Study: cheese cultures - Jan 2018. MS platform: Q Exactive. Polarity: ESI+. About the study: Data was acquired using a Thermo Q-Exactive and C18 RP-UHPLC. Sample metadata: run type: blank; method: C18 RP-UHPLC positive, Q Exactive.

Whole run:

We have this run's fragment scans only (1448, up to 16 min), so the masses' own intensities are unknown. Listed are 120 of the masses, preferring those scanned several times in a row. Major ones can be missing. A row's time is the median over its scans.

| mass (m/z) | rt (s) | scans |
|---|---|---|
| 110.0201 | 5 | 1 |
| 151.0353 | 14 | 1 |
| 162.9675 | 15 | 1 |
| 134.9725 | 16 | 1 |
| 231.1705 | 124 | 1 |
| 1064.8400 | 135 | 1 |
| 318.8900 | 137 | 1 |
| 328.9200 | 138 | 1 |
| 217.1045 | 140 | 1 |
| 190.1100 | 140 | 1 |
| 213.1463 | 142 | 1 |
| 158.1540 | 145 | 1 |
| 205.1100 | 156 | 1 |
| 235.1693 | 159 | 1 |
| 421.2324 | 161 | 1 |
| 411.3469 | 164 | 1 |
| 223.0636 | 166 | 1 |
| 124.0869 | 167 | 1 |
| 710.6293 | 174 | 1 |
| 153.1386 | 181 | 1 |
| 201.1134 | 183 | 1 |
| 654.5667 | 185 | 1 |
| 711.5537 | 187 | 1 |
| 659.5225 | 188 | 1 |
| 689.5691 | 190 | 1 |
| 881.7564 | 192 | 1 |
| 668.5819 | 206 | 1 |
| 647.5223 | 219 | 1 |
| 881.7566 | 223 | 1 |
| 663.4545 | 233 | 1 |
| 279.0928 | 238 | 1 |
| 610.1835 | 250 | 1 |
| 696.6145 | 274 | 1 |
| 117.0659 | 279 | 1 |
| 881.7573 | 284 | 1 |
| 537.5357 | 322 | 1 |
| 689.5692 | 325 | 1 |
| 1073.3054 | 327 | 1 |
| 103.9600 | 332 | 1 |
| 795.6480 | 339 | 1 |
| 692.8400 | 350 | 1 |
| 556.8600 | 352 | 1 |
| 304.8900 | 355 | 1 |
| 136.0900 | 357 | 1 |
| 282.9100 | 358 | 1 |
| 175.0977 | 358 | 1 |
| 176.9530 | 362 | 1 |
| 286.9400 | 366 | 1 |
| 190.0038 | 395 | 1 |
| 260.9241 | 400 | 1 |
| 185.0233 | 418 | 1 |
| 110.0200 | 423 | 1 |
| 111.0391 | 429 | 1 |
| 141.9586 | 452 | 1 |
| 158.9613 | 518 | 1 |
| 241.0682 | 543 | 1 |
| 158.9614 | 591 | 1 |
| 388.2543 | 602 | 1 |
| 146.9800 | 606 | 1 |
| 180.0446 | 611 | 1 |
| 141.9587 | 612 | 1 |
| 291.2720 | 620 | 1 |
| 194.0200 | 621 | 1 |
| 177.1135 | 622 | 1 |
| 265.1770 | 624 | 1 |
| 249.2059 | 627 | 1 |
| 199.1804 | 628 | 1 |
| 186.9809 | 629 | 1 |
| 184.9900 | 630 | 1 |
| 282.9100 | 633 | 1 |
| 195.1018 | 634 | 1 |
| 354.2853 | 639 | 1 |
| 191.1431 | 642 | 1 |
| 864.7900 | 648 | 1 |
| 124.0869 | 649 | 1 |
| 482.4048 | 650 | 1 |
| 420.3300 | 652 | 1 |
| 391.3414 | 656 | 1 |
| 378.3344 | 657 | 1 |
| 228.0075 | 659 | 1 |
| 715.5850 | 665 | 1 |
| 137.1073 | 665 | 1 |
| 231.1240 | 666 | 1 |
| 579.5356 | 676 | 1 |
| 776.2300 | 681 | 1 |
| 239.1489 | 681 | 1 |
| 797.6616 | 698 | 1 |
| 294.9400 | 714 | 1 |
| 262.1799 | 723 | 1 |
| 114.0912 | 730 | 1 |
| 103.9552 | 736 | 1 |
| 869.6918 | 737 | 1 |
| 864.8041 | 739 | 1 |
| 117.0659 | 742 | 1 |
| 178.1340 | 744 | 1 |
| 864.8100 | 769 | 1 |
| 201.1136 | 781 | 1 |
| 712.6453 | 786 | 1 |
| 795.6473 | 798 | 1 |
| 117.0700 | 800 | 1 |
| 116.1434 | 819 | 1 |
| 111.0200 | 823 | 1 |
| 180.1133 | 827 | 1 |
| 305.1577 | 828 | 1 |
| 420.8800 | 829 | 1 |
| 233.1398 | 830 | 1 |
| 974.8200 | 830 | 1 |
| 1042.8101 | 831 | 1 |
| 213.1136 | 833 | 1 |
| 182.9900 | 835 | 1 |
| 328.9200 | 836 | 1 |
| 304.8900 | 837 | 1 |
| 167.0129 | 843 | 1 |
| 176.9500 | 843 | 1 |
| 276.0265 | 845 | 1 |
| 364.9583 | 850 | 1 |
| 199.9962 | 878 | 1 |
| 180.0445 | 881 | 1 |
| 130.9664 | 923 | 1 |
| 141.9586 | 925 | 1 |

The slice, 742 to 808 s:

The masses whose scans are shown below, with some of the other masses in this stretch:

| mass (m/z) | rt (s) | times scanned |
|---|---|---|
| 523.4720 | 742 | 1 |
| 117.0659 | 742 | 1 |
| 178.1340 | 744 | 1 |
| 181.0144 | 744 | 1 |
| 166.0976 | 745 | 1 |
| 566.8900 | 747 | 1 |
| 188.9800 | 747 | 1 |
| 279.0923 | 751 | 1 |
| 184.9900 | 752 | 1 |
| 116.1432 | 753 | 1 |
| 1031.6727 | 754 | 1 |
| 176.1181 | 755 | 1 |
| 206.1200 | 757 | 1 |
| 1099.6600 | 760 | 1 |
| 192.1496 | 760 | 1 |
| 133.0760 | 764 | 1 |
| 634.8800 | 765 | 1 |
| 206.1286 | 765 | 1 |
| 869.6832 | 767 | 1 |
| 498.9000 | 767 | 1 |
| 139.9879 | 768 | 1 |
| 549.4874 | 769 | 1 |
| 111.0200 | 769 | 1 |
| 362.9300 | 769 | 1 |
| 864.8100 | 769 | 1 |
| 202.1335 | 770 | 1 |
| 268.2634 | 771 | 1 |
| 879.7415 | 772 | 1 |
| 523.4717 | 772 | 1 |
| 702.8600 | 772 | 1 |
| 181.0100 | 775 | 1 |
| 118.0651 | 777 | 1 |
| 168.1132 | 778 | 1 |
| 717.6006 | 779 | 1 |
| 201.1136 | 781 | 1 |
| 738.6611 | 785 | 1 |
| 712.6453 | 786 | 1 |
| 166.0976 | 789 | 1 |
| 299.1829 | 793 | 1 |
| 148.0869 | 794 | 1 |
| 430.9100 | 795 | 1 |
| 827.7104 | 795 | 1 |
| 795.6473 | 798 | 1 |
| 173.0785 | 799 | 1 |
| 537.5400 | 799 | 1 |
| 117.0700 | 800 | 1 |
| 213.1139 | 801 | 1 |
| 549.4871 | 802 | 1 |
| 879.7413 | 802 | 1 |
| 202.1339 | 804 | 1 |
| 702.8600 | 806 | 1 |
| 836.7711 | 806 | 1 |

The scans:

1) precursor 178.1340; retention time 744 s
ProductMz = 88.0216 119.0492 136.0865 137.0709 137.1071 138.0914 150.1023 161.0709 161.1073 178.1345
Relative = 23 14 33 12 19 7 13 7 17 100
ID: Ion formula probably C10H16N3+. (p = 0.78).
Peak formulas, by exact mass:
178.1345 = precursor
161.1073 = C10H13N2+
150.1023 = C8H12N3+
137.1071 = C8H13N2+
136.0865 = C7H10N3+

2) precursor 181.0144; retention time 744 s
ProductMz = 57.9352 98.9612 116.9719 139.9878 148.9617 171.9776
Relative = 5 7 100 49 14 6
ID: Likely inorganic or metal-containing ion. (p = 0.80)

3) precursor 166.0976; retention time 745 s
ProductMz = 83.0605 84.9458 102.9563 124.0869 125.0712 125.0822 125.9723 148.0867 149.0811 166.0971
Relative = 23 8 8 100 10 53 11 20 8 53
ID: Ion C8H12N3O+, likely [M+H]+ of C8H11N3O; structure open. (p = 0.87).
Peak formulas, by exact mass:
166.0971 = precursor
148.0867 = C8H10N3+
125.0712 = C6H9N2O+
124.0869 = C6H10N3+
83.0605 = C4H7N2+
Chance of each structure for C8H11N3O [M+H]+:
0.09 N-(2,5-dimethylpyrimidin-4-yl)acetamide, CC(=O)Nc1nc(C)ncc1C (in silico)
0.04 CC(=O)Nc1cnc(C)nc1C (in silico)
0.04 CC(=O)Nc1nc(C)cnc1C (in silico)
0.83 something else

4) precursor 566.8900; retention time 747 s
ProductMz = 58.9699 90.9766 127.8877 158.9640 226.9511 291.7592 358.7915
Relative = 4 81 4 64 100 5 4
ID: Likely salt cluster ion. (p = 0.80)

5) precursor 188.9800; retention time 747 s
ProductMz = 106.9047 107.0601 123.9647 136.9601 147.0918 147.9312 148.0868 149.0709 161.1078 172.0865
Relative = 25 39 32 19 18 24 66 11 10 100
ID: No confident match or formula.

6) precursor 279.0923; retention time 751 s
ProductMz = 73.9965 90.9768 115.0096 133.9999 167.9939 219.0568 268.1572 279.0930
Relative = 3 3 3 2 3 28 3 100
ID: Ion formula probably C18H16OP+. This scan alone may not settle the call.

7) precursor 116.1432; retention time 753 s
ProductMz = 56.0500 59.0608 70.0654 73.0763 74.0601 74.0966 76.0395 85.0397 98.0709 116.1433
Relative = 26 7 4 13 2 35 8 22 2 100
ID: Ion C7H18N+, likely [M+H]+ of C7H17N; structure open.

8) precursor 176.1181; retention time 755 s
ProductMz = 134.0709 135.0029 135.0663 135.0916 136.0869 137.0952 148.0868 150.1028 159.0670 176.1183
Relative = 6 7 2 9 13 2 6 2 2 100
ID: The ion is C10H14N3+. (p = 0.99).
Peak formulas, by exact mass:
176.1183 = precursor
150.1028 = C8H12N3+
148.0868 = C8H10N3+
136.0869 = C7H10N3+
135.0916 = C8H11N2+
134.0709 = C7H8N3+

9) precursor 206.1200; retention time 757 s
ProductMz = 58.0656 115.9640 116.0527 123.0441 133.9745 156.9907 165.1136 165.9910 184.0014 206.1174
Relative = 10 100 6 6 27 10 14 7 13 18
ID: By mass alone: 58.0656 C3H8N+.

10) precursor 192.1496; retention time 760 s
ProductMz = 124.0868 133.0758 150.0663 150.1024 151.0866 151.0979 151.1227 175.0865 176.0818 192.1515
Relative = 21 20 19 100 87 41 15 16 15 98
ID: Losses from the precursor: C3H6 to 150.1024, C3H9N to 133.0758, C5H8 to 124.0868. By mass alone: 151.1227 C9H15N2+, 150.1024 C8H12N3+, 133.0758 C8H9N2+, 124.0868 C6H10N3+.

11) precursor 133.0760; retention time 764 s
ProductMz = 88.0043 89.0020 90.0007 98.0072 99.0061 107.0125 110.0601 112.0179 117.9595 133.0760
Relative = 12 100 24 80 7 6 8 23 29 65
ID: Ion formula probably C8H9N2+. This ion alone may not settle the call. Some main peaks are unassigned, so the spectrum may be mixed.

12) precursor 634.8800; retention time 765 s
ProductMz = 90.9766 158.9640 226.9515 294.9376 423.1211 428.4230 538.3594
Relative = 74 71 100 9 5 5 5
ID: Likely salt cluster ion. (p = 0.80)

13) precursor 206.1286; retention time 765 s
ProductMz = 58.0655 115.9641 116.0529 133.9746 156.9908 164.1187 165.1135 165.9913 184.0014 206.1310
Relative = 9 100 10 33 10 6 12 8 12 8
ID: By mass alone: 165.1135 C8H13N4+, 58.0655 C3H8N+.

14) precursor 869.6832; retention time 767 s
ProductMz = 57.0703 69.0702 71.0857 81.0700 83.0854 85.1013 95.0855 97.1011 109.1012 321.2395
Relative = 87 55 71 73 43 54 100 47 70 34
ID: By mass alone: 109.1012 C8H13+, 97.1011 C7H13+, 95.0855 C7H11+, 85.1013 C6H13+, 83.0854 C6H11+, 81.0700 C6H9+, 71.0857 C5H11+, 69.0702 C5H9+, 57.0703 C4H9+.

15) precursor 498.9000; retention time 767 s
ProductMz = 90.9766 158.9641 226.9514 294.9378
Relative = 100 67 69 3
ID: Likely salt cluster ion. (p = 0.96)

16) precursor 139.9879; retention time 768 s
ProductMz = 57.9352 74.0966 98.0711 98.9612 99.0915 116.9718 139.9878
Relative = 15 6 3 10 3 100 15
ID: Likely nickel adduct ion: NiC4H6N2+. (p = 0.60)

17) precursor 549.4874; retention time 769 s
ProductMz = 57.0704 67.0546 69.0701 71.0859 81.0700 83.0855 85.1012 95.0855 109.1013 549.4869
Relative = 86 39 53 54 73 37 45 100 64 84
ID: The ion is C35H65O4+. (p = 1.00). Class: Glycerolipids.
Peak formulas, by exact mass:
549.4869 = precursor
109.1013 = C8H13+
95.0855 = C7H11+
85.1012 = C6H13+
83.0855 = C6H11+
81.0700 = C6H9+
71.0859 = C5H11+
69.0701 = C5H9+
67.0546 = C5H7+
57.0704 = C4H9+

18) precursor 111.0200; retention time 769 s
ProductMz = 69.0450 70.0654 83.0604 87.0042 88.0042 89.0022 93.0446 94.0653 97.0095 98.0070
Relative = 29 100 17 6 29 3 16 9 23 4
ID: Unknown.

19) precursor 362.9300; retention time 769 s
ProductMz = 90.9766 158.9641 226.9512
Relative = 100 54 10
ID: Likely salt cluster ion. (p = 0.97)

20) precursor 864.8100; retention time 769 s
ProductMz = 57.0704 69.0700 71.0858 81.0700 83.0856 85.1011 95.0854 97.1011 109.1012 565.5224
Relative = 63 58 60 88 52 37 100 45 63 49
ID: By mass alone: 109.1012 C8H13+, 97.1011 C7H13+, 95.0854 C7H11+, 85.1011 C6H13+, 83.0856 C6H11+, 81.0700 C6H9+, 71.0858 C5H11+, 69.0700 C5H9+, 57.0704 C4H9+.

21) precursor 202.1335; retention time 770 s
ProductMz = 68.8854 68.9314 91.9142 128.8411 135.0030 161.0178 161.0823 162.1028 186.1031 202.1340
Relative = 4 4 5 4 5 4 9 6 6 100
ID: Ion formula probably C12H16N3+. This scan alone may not settle the call.

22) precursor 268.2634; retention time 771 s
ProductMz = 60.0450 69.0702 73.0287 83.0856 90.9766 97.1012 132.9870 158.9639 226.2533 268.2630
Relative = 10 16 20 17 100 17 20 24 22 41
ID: Ion formula probably C17H34NO+. This spectrum alone may not be enough to confirm it. Some main peaks are unassigned, so the spectrum may be mixed.

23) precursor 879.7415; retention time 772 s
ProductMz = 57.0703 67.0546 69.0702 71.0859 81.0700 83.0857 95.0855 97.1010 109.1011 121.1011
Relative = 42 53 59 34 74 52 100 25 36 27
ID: Ion C55H100NaO6+, likely [M+Na]+ of C55H100O6; structure open. (p = 0.89). Class: Glycerolipids.
Peak formulas, by exact mass:
121.1011 = C9H13+
109.1011 = C8H13+
97.1010 = C7H13+
95.0855 = C7H11+
83.0857 = C6H11+
81.0700 = C6H9+
71.0859 = C5H11+
69.0702 = C5H9+
67.0546 = C5H7+
57.0703 = C4H9+

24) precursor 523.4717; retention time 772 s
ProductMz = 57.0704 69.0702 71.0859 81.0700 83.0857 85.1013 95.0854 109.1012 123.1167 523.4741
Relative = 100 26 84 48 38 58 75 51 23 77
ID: The ion is C33H63O4+. (p = 1.00). Class: Glycerolipids.
Peak formulas, by exact mass:
523.4741 = precursor
123.1167 = C9H15+
109.1012 = C8H13+
95.0854 = C7H11+
85.1013 = C6H13+
83.0857 = C6H11+
81.0700 = C6H9+
71.0859 = C5H11+
69.0702 = C5H9+
57.0704 = C4H9+

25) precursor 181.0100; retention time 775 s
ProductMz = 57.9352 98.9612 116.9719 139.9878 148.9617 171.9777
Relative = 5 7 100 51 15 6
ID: Likely inorganic or metal-containing ion. (p = 0.80)

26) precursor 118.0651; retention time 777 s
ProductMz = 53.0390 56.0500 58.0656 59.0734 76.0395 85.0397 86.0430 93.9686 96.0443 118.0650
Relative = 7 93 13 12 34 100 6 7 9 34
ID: Ion formula probably C8H8N+.

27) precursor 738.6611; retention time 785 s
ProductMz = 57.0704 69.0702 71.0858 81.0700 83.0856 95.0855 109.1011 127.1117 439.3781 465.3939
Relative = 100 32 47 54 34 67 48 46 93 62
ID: triacylglycerol; TG 42:1; C45H84O6; [M+NH4]+.
Peak formulas, by exact mass:
465.3939 = C29H53O4+
439.3781 = C27H51O4+
127.1117 = C8H15O+
109.1011 = C8H13+
95.0855 = C7H11+
83.0856 = C6H11+
81.0700 = C6H9+
71.0858 = C5H11+
69.0702 = C5H9+
57.0704 = C4H9+

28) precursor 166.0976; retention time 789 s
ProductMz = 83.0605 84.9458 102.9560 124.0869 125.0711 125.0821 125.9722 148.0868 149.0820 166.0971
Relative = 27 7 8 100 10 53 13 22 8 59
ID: Ion C8H12N3O+, likely [M+H]+ of C8H11N3O; structure open. (p = 0.87).
Peak formulas, by exact mass:
166.0971 = precursor
148.0868 = C8H10N3+
125.0711 = C6H9N2O+
124.0869 = C6H10N3+
83.0605 = C4H7N2+
Chance of each structure for C8H11N3O [M+H]+:
0.09 N-(2,5-dimethylpyrimidin-4-yl)acetamide, CC(=O)Nc1nc(C)ncc1C (in silico)
0.04 CC(=O)Nc1cnc(C)nc1C (in silico)
0.04 CC(=O)Nc1nc(C)cnc1C (in silico)
0.83 something else

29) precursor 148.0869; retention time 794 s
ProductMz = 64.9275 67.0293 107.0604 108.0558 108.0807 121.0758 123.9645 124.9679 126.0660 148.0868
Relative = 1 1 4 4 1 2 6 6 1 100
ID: The ion is C8H10N3+.

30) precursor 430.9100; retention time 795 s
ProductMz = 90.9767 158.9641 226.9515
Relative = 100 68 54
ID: Likely salt cluster ion. (p = 0.80)

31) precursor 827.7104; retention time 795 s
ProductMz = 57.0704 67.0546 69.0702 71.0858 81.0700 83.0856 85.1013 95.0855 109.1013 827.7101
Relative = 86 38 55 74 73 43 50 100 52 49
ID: Ion C51H96NaO6+, likely [M+Na]+ of C51H96O6; structure open. (p = 0.87). Class: Glycerolipids.
Peak formulas, by exact mass:
827.7101 = precursor
109.1013 = C8H13+
95.0855 = C7H11+
85.1013 = C6H13+
83.0856 = C6H11+
81.0700 = C6H9+
71.0858 = C5H11+
69.0702 = C5H9+
67.0546 = C5H7+
57.0704 = C4H9+

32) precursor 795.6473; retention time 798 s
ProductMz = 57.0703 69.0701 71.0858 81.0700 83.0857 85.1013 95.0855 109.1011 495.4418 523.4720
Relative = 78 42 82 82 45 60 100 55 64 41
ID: Ion formula probably C49H88NaO6+.
Peak formulas, by exact mass:
495.4418 = C31H59O4+
109.1011 = C8H13+
95.0855 = C7H11+
85.1013 = C6H13+
83.0857 = C6H11+
81.0700 = C6H9+
71.0858 = C5H11+
69.0701 = C5H9+
57.0703 = C4H9+

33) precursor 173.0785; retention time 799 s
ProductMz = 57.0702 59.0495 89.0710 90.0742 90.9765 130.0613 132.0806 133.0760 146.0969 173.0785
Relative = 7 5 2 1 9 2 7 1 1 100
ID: Ion formula probably C6H14NaO4+.

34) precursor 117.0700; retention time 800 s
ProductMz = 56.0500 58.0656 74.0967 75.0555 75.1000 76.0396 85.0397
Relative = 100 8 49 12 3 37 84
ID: Unknown.

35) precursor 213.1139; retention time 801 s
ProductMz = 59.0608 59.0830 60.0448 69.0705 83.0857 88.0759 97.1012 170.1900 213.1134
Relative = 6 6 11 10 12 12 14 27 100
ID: By mass alone: 97.1012 C7H13+, 83.0857 C6H11+, 69.0705 C5H9+, 59.0608 C2H7N2+.

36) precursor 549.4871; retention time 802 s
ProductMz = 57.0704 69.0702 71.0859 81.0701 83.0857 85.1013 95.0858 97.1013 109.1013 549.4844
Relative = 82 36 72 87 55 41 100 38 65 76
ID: Ranked ion formulas (unconfirmed): C35H65O4+ 0.88. If C35H65O4+: assigned product ions: 109.1013 C8H13+, 97.1013 C7H13+, 95.0858 C7H11+, 85.1013 C6H13+, 83.0857 C6H11+, 81.0701 C6H9+, 71.0859 C5H11+, 69.0702 C5H9+, 57.0704 C4H9+.

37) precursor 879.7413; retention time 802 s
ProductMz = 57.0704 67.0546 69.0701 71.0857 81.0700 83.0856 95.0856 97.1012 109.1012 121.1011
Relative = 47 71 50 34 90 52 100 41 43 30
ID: Ion C55H100NaO6+, likely [M+Na]+ of C55H100O6; structure open. (p = 0.90).
Peak formulas, by exact mass:
121.1011 = C9H13+
109.1012 = C8H13+
97.1012 = C7H13+
95.0856 = C7H11+
83.0856 = C6H11+
81.0700 = C6H9+
71.0857 = C5H11+
69.0701 = C5H9+
67.0546 = C5H7+
57.0704 = C4H9+

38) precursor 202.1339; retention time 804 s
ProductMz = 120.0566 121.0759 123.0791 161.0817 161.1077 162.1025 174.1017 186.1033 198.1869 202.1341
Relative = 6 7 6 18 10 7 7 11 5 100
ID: The ion is C12H16N3+. This scan alone may not settle the call. (p = 0.94).
Peak formulas, by exact mass:
202.1341 = precursor
186.1033 = C11H12N3+
174.1017 = C10H12N3+
162.1025 = C9H12N3+
161.1077 = C10H13N2+
123.0791 = C6H9N3+•
121.0759 = C7H9N2+
120.0566 = C6H6N3+

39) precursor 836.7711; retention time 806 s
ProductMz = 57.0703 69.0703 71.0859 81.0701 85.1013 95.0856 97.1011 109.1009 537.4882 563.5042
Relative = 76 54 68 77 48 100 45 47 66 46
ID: [M+NH4]+ of TG 49:1, C52H98O6 (rule-based lipid annotation). Sum composition; the individual chains are not resolved.
Peak formulas, by exact mass:
563.5042 = C36H67O4+
537.4882 = C34H65O4+
109.1009 = C8H13+
97.1011 = C7H13+
95.0856 = C7H11+
85.1013 = C6H13+
81.0701 = C6H9+
71.0859 = C5H11+
69.0703 = C5H9+
57.0703 = C4H9+

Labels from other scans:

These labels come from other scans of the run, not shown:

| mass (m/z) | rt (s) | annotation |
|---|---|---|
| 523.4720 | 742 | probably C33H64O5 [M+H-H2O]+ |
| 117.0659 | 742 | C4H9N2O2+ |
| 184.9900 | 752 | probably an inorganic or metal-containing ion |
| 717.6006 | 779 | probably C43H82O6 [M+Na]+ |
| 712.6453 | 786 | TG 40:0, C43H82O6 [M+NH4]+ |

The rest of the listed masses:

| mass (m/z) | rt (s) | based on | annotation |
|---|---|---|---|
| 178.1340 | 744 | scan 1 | tentatively C10H16N3+ |
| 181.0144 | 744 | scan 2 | probably an inorganic or metal-containing ion |
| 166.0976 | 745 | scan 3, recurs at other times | probably C8H11N3O [M+H]+ (perhaps background, or a peak's tail) |
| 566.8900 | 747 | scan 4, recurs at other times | probably a salt cluster ion (perhaps background, or a peak's tail) |
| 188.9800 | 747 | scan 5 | unlabelled |
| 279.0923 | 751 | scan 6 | tentatively C18H16OP+ |
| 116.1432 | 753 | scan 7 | probably C7H17N [M+H]+ |
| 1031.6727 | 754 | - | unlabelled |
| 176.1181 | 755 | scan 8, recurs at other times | C10H14N3+ (perhaps background, or a peak's tail) |
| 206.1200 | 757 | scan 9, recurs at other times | unlabelled (perhaps background, or a peak's tail) |
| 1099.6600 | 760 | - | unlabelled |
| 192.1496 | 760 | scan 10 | unlabelled |
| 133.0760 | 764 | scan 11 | tentatively C8H9N2+ (the spectrum may be mixed) |
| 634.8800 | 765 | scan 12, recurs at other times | probably a salt cluster ion (perhaps background, or a peak's tail) |
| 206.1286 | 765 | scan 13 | unlabelled |
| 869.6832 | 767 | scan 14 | unlabelled |
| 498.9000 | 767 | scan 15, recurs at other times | probably a salt cluster ion (perhaps background, or a peak's tail) |
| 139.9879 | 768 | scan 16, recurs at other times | probably a nickel adduct ion (perhaps background, or a peak's tail) |
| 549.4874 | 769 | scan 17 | C35H65O4+ |
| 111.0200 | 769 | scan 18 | unlabelled |
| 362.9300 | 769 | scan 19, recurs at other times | probably a salt cluster ion (perhaps background, or a peak's tail) |
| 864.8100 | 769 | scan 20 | unlabelled |
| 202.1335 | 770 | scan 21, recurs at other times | tentatively C12H16N3+ (perhaps background, or a peak's tail) |
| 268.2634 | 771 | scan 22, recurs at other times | tentatively C17H34NO+ (the spectrum may be mixed) (perhaps background, or a peak's tail) |
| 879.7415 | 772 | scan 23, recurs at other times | probably C55H100O6 [M+Na]+ (perhaps background, or a peak's tail) |
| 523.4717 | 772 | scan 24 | C33H63O4+ |
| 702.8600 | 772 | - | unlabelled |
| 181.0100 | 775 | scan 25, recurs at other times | probably an inorganic or metal-containing ion (perhaps background, or a peak's tail) |
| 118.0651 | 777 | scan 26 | tentatively C8H8N+ |
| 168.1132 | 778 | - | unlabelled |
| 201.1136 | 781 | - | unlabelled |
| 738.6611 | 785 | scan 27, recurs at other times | TG 42:1, C45H84O6 [M+NH4]+ (perhaps background, or a peak's tail) |
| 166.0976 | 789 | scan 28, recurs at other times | probably C8H11N3O [M+H]+ (perhaps background, or a peak's tail) |
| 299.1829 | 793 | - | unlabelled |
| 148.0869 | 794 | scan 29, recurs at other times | probably C8H10N3+ (perhaps background, or a peak's tail) |
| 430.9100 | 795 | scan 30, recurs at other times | probably a salt cluster ion (perhaps background, or a peak's tail) |
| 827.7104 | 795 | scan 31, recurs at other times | probably C51H96O6 [M+Na]+ (perhaps background, or a peak's tail) |
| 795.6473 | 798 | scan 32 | tentatively C49H88NaO6+ |
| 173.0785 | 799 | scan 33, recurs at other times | tentatively C6H14NaO4+ (perhaps background, or a peak's tail) |
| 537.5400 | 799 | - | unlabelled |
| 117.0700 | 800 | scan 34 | unlabelled |
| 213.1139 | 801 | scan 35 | unlabelled |
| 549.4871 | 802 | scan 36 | unlabelled |
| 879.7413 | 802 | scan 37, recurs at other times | probably C55H100O6 [M+Na]+ (perhaps background, or a peak's tail) |
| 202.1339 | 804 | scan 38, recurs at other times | probably C12H16N3+ (perhaps background, or a peak's tail) |
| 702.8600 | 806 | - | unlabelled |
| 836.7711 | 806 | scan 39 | TG 49:1, C52H98O6 [M+NH4]+ |